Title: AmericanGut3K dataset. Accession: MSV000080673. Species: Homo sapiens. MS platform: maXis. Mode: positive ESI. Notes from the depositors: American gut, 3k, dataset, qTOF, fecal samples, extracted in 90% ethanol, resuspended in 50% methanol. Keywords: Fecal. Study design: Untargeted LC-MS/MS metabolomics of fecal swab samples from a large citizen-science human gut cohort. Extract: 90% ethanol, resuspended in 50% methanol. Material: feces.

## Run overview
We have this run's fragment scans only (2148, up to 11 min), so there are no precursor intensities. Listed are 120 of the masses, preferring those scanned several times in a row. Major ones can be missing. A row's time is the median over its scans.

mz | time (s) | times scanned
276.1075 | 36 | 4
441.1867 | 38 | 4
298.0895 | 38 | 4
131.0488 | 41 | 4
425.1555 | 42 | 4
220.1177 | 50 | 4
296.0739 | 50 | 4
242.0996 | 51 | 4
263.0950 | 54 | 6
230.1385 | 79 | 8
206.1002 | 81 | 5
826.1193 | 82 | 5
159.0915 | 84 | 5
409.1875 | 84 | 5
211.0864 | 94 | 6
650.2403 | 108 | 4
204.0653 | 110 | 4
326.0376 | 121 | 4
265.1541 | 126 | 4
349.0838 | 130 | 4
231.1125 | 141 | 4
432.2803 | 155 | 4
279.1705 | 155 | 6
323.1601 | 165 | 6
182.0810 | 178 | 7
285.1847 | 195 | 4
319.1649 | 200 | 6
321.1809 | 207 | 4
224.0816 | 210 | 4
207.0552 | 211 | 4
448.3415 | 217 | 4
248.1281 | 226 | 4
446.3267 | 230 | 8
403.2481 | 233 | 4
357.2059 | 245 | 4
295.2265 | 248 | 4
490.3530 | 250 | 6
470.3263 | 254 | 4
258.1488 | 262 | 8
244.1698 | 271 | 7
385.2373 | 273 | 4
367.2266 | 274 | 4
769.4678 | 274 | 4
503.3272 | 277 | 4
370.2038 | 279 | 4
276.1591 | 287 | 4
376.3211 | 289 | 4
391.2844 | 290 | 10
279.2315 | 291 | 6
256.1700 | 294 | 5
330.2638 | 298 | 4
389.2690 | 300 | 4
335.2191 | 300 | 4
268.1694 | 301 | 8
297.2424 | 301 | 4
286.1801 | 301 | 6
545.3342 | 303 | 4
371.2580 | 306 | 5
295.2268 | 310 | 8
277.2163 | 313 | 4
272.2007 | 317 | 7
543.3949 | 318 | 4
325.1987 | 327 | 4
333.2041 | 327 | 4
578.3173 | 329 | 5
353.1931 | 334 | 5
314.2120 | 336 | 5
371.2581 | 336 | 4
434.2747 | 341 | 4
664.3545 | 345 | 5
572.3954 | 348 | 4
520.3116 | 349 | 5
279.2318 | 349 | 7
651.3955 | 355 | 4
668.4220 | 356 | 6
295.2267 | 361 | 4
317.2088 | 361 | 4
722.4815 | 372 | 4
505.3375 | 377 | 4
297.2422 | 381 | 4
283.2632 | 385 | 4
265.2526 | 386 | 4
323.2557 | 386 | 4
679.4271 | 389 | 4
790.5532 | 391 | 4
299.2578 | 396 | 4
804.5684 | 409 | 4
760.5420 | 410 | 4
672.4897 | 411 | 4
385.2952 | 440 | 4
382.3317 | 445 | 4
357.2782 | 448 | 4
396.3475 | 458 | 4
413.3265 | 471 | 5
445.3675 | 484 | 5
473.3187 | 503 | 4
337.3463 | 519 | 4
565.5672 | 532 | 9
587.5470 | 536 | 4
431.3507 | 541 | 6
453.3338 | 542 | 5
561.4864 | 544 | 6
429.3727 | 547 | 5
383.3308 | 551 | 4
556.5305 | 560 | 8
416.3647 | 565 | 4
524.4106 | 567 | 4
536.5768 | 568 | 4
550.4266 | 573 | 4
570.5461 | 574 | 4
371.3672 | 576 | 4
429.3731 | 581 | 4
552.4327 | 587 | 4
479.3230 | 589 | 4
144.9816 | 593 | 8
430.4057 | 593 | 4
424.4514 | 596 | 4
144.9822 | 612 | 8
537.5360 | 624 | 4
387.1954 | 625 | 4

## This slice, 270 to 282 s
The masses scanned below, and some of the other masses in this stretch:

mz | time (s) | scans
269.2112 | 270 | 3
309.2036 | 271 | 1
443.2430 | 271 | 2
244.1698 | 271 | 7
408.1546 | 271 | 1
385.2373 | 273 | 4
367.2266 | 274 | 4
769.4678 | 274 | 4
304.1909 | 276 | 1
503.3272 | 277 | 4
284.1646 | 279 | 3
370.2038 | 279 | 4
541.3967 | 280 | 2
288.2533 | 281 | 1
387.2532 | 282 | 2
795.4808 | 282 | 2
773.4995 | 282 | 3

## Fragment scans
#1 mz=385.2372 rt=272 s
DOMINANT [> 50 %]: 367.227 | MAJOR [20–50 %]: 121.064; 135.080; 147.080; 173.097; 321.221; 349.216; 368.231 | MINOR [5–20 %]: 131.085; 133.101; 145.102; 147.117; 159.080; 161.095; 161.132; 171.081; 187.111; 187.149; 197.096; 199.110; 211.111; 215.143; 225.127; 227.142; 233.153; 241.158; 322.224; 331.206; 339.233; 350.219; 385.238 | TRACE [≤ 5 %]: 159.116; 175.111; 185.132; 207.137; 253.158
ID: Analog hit: 3-alpha-7-beta-12-keto | CC(CCC(=O)O)C1CCC2C3C(O)CC4CC(O)CCC4(C)C3CC(=O)C12C | [M+H-2H2O]+ | delta +13.9793 | +O -H2. That gives C24H33O4+. The scaffold is a hypothesis.
Peak formulas, by exact mass: 385.238 C24H33O4+ precursor | 367.227 C24H31O3+ loss of H2O | 349.216 C24H29O2+ loss of 2 H2O | 331.206 C24H27O+ loss of 3 H2O | 321.221 C23H29O+ loss of CH2O2 + H2O | 241.158 C17H21O+ loss of C7H12O3 | 227.142 C16H19O+ loss of C8H14O3 | 225.127 C16H17O+ loss of C8H16O3 | 211.111 C15H15O+ loss of C9H18O3 | 199.110 C14H15O+ loss of C10H18O3 | 197.096 C14H13O+ loss of C10H20O3 | 187.149 C14H19+ loss of C10H14O4 | 187.111 C13H15O+ loss of C11H18O3 | 185.132 C14H17+ | 175.111 C12H15O+ | 173.097 C12H13O+ | 171.081 C12H11O+ | 161.132 C12H17+ | 161.095 C11H13O+ | 159.116 C12H15+ | 159.080 C11H11O+ | 147.117 C11H15+ | 147.080 C10H11O+ | 145.102 C11H13+ | 135.080 C9H11O+ | 133.101 C10H13+ | 131.085 C10H11+ | 121.064 C8H9O+

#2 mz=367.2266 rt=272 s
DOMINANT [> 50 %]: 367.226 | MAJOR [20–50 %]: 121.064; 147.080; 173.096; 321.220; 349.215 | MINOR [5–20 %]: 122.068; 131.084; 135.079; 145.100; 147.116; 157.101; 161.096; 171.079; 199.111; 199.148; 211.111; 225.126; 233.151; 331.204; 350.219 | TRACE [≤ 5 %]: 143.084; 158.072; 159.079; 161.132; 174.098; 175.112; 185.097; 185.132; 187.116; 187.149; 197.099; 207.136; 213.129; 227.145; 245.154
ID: Composition C24H31O3+; not identified further. Estimated probability 1.00. Class: Steroids and steroid derivatives.
Peak formulas, by exact mass: 367.226 C24H31O3+ precursor | 349.215 C24H29O2+ loss of H2O | 331.204 C24H27O+ loss of 2 H2O | 321.220 C23H29O+ loss of CH2O2 | 225.126 C16H17O+ loss of C8H14O2 | 211.111 C15H15O+ loss of C9H16O2 | 199.148 C15H19+ loss of C9H12O3 | 199.111 C14H15O+ loss of C10H16O2 | 185.132 C14H17+ loss of C10H14O3 | 175.112 C12H15O+ loss of C12H16O2 | 173.096 C12H13O+ loss of C12H18O2 | 171.079 C12H11O+ loss of C12H20O2 | 161.132 C12H17+ | 161.096 C11H13O+ | 159.079 C11H11O+ | 158.072 C11H10O+• | 157.101 C12H13+ | 147.116 C11H15+ | 147.080 C10H11O+ | 135.079 C9H11O+ | 121.064 C8H9O+

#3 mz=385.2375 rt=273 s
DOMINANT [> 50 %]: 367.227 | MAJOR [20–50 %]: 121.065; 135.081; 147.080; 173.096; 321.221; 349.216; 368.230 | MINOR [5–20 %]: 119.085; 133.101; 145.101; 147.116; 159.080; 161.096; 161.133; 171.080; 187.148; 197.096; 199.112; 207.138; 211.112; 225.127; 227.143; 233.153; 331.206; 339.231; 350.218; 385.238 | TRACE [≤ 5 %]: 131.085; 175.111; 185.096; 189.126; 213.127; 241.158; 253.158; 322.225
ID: Composition C24H33O4+; not identified further. Estimated probability 1.00.
Peak formulas, by exact mass: 385.238 C24H33O4+ precursor | 367.227 C24H31O3+ loss of H2O | 349.216 C24H29O2+ loss of 2 H2O | 339.231 C23H31O2+ loss of CH2O2 | 331.206 C24H27O+ loss of 3 H2O | 321.221 C23H29O+ loss of CH2O2 + H2O | 253.158 C18H21O+ loss of C6H12O3 | 241.158 C17H21O+ loss of C7H12O3 | 233.153 C15H21O2+ loss of C9H12O2 | 227.143 C16H19O+ loss of C8H14O3 | 225.127 C16H17O+ loss of C8H16O3 | 213.127 C15H17O+ loss of C9H16O3 | 207.138 C13H19O2+ loss of C11H14O2 | 199.112 C14H15O+ loss of C10H18O3 | 197.096 C14H13O+ loss of C10H20O3 | 189.126 C13H17O+ loss of C11H16O3 | 187.148 C14H19+ loss of C10H14O4 | 185.096 C13H13O+ | 175.111 C12H15O+ | 173.096 C12H13O+ | 171.080 C12H11O+ | 161.133 C12H17+ | 161.096 C11H13O+ | 159.080 C11H11O+ | 147.116 C11H15+ | 147.080 C10H11O+ | 145.101 C11H13+ | 135.081 C9H11O+ | 133.101 C10H13+ | 131.085 C10H11+ | 121.065 C8H9O+ | 119.085 C9H11+

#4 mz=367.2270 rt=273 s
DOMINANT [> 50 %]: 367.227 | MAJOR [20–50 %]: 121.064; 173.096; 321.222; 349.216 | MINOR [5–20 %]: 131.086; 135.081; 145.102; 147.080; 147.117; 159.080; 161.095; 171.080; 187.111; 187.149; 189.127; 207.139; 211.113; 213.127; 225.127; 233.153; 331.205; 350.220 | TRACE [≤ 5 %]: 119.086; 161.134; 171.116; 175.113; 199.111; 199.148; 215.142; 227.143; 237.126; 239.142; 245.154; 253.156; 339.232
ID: Composition C24H31O3+; not identified further. Estimated probability 1.00. Class: Steroids and steroid derivatives.
Peak formulas, by exact mass: 367.227 C24H31O3+ precursor | 349.216 C24H29O2+ loss of H2O | 339.232 C23H31O2+ loss of CO | 331.205 C24H27O+ loss of 2 H2O | 321.222 C23H29O+ loss of CH2O2 | 239.142 C17H19O+ loss of C7H12O2 | 237.126 C17H17O+ loss of C7H14O2 | 233.153 C15H21O2+ loss of C9H10O | 227.143 C16H19O+ loss of C8H12O2 | 225.127 C16H17O+ loss of C8H14O2 | 215.142 C15H19O+ loss of C9H12O2 | 213.127 C15H17O+ loss of C9H14O2 | 199.148 C15H19+ loss of C9H12O3 | 199.111 C14H15O+ loss of C10H16O2 | 189.127 C13H17O+ loss of C11H14O2 | 187.149 C14H19+ loss of C10H12O3 | 187.111 C13H15O+ loss of C11H16O2 | 173.096 C12H13O+ loss of C12H18O2 | 171.116 C13H15+ loss of C11H16O3 | 171.080 C12H11O+ loss of C12H20O2 | 161.095 C11H13O+ | 159.080 C11H11O+ | 147.117 C11H15+ | 147.080 C10H11O+ | 145.102 C11H13+ | 135.081 C9H11O+ | 131.086 C10H11+ | 121.064 C8H9O+ | 119.086 C9H11+

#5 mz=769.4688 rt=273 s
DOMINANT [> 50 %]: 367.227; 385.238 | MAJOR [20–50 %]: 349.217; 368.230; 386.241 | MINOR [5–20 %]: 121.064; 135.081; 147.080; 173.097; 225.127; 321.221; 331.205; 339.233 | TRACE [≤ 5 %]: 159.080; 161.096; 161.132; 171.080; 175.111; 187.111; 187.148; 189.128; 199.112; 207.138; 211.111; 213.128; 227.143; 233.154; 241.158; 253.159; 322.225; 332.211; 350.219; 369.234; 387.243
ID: Best ion formula, uncertain: C48H65O8+. Estimated probability 0.82.
Peak formulas, by exact mass: 385.238 C24H33O4+ | 367.227 C24H31O3+ | 349.217 C24H29O2+ | 339.233 C23H31O2+ | 331.205 C24H27O+ | 321.221 C23H29O+ | 225.127 C16H17O+ | 211.111 C15H15O+ | 173.097 C12H13O+ | 171.080 C12H11O+ | 147.080 C10H11O+ | 135.081 C9H11O+ | 121.064 C8H9O+

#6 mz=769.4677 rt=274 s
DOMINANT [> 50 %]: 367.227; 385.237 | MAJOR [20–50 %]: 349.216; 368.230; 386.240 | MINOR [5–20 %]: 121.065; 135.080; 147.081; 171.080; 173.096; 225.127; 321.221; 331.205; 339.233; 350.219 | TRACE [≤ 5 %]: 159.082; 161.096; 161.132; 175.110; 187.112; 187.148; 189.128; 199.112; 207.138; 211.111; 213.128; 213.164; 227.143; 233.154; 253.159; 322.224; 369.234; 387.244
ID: Best ion formula, uncertain: C48H65O8+. Estimated probability 0.82.
Peak formulas, by exact mass: 385.237 C24H33O4+ | 367.227 C24H31O3+ | 349.216 C24H29O2+ | 331.205 C24H27O+ | 321.221 C23H29O+ | 225.127 C16H17O+ | 207.138 C13H19O2+ | 173.096 C12H13O+ | 171.080 C12H11O+ | 161.096 C11H13O+ | 147.081 C10H11O+ | 135.080 C9H11O+ | 121.065 C8H9O+

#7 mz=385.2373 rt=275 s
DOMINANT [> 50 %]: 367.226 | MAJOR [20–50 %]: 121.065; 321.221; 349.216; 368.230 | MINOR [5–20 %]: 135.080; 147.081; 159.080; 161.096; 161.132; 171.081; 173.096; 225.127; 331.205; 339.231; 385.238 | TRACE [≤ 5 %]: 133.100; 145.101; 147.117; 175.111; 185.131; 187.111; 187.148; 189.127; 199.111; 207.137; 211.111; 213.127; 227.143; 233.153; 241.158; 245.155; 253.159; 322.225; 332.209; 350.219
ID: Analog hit: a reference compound | CC(C=CC(=O)O)C1CCC2C3C(=O)CC4CC(O)CCC4(C)C3CCC12C | [M+H-H2O]+ | delta +13.9793 | +O -H2. That gives C24H33O4+. The formula is firmer than the structure.
Peak formulas, by exact mass: 385.238 C24H33O4+ precursor | 367.226 C24H31O3+ loss of H2O | 349.216 C24H29O2+ loss of 2 H2O | 331.205 C24H27O+ loss of 3 H2O | 321.221 C23H29O+ loss of CH2O2 + H2O | 253.159 C18H21O+ loss of C6H12O3 | 241.158 C17H21O+ loss of C7H12O3 | 227.143 C16H19O+ loss of C8H14O3 | 225.127 C16H17O+ loss of C8H16O3 | 213.127 C15H17O+ loss of C9H16O3 | 211.111 C15H15O+ loss of C9H18O3 | 199.111 C14H15O+ loss of C10H18O3 | 189.127 C13H17O+ loss of C11H16O3 | 187.148 C14H19+ loss of C10H14O4 | 187.111 C13H15O+ loss of C11H18O3 | 185.131 C14H17+ | 175.111 C12H15O+ | 173.096 C12H13O+ | 171.081 C12H11O+ | 161.132 C12H17+ | 161.096 C11H13O+ | 159.080 C11H11O+ | 147.117 C11H15+ | 147.081 C10H11O+ | 145.101 C11H13+ | 133.100 C10H13+ | 121.065 C8H9O+

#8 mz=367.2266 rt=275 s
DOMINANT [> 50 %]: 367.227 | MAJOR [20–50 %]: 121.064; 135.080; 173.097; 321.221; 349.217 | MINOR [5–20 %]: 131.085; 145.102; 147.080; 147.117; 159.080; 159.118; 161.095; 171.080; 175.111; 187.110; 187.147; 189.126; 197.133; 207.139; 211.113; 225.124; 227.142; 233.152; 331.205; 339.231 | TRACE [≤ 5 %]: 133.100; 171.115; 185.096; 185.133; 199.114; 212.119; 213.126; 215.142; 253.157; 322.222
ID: Composition C24H31O3+; not identified further. Estimated probability 1.00. Class: Steroids and steroid derivatives.
Peak formulas, by exact mass: 367.227 C24H31O3+ precursor | 339.231 C23H31O2+ loss of CO | 331.205 C24H27O+ loss of 2 H2O | 321.221 C23H29O+ loss of CH2O2 | 233.152 C15H21O2+ loss of C9H10O | 227.142 C16H19O+ loss of C8H12O2 | 215.142 C15H19O+ loss of C9H12O2 | 213.126 C15H17O+ loss of C9H14O2 | 212.119 C15H16O+• | 197.133 C15H17+ loss of C9H14O3 | 189.126 C13H17O+ loss of C11H14O2 | 185.133 C14H17+ loss of C10H14O3 | 185.096 C13H13O+ loss of C11H18O2 | 175.111 C12H15O+ loss of C12H16O2 | 173.097 C12H13O+ loss of C12H18O2 | 171.080 C12H11O+ loss of C12H20O2 | 159.080 C11H11O+ | 147.117 C11H15+ | 147.080 C10H11O+ | 145.102 C11H13+ | 135.080 C9H11O+ | 133.100 C10H13+ | 131.085 C10H11+ | 121.064 C8H9O+

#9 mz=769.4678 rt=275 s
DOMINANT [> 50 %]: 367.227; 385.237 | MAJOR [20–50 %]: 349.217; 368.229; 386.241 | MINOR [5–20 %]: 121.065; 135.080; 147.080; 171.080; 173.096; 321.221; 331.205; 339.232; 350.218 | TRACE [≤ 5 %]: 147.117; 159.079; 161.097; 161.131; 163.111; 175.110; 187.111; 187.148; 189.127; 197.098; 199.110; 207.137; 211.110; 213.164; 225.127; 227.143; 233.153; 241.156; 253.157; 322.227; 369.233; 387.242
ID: Best ion formula, uncertain: C48H65O8+. Estimated probability 0.82.
Peak formulas, by exact mass: 385.237 C24H33O4+ | 367.227 C24H31O3+ | 349.217 C24H29O2+ | 339.232 C23H31O2+ | 331.205 C24H27O+ | 321.221 C23H29O+ | 225.127 C16H17O+ | 173.096 C12H13O+ | 171.080 C12H11O+ | 147.080 C10H11O+ | 135.080 C9H11O+ | 121.065 C8H9O+

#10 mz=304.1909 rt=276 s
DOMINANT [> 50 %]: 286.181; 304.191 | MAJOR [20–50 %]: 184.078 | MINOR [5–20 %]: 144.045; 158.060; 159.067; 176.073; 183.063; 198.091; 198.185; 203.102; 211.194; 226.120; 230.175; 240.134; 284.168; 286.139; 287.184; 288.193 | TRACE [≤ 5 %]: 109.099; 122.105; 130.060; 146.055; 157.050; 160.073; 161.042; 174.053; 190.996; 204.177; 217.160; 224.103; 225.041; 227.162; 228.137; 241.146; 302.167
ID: Best ion formula, uncertain: C18H26NO3+.

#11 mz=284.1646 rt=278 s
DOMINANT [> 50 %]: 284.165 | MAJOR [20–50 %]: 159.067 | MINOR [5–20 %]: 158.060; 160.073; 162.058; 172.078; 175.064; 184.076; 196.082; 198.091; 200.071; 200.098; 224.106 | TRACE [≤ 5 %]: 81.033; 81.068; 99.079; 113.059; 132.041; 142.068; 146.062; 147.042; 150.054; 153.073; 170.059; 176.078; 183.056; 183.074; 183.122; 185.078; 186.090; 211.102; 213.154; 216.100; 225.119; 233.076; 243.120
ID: Formula candidates: C18H22NO2+, score 0.83. Top candidate: [M+H]+ of C18H21NO2. Assuming C18H22NO2+: fragments: 224.106 C15H14NO+, 200.071 C12H10NO2+, 198.091 C13H12NO+, 186.090 C12H12NO+, 184.076 C12H10NO+, 170.059 C11H8NO+, 158.060 C10H8NO+, 150.054 C8H8NO2+, 113.059 C6H9O2+, 81.033 C5H5O+.

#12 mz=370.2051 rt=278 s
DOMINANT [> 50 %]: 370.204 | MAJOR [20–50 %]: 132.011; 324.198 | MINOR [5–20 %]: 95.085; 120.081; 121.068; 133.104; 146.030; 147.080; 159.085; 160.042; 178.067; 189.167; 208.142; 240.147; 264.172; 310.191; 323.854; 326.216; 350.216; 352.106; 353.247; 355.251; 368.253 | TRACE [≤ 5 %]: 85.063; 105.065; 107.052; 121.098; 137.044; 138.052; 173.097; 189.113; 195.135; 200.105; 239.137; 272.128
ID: Best ion formula, uncertain: C19H32NO4S+. A better scan would help confirm this.

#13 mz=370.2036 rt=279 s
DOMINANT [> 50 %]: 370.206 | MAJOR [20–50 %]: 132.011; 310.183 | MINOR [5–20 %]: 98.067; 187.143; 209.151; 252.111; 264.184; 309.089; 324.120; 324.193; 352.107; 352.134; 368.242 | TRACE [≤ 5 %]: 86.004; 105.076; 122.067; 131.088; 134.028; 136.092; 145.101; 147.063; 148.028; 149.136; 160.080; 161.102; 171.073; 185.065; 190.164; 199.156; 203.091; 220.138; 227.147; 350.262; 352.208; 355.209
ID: Best ion formula, uncertain: C19H32NO4S+. A better scan would help confirm this.

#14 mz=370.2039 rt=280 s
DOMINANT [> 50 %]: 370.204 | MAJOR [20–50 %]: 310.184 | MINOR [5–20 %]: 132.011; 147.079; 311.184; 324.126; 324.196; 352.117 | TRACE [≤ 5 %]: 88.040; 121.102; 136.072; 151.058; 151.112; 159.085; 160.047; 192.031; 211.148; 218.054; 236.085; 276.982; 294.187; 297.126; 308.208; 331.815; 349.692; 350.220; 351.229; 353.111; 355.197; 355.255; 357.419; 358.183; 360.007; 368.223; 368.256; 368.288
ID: Best ion formula, uncertain: C19H32NO4S+. A better scan would help confirm this.

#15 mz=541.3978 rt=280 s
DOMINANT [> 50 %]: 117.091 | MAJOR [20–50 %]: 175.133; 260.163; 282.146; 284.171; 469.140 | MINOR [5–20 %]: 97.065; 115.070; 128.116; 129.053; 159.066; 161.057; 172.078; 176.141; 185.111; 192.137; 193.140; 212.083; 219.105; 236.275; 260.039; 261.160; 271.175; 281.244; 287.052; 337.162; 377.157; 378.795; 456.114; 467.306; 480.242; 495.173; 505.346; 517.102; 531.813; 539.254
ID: By mass alone: 117.091 C6H13O2+, 97.065 C6H9O+.

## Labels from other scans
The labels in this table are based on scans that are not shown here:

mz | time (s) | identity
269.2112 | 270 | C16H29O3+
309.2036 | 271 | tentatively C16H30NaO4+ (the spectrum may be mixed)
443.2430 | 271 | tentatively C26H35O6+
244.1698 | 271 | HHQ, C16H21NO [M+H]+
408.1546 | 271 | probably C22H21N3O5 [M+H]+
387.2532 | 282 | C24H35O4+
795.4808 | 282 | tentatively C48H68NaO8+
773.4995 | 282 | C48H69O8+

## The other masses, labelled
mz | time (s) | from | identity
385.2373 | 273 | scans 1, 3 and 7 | C24H33O4+
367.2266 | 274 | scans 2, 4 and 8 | C24H31O3+
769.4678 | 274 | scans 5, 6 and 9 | tentatively C48H65O8+
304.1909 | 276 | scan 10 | tentatively C18H26NO3+
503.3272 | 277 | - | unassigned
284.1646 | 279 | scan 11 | unassigned
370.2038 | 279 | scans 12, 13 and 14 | tentatively C19H32NO4S+
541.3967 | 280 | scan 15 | unassigned
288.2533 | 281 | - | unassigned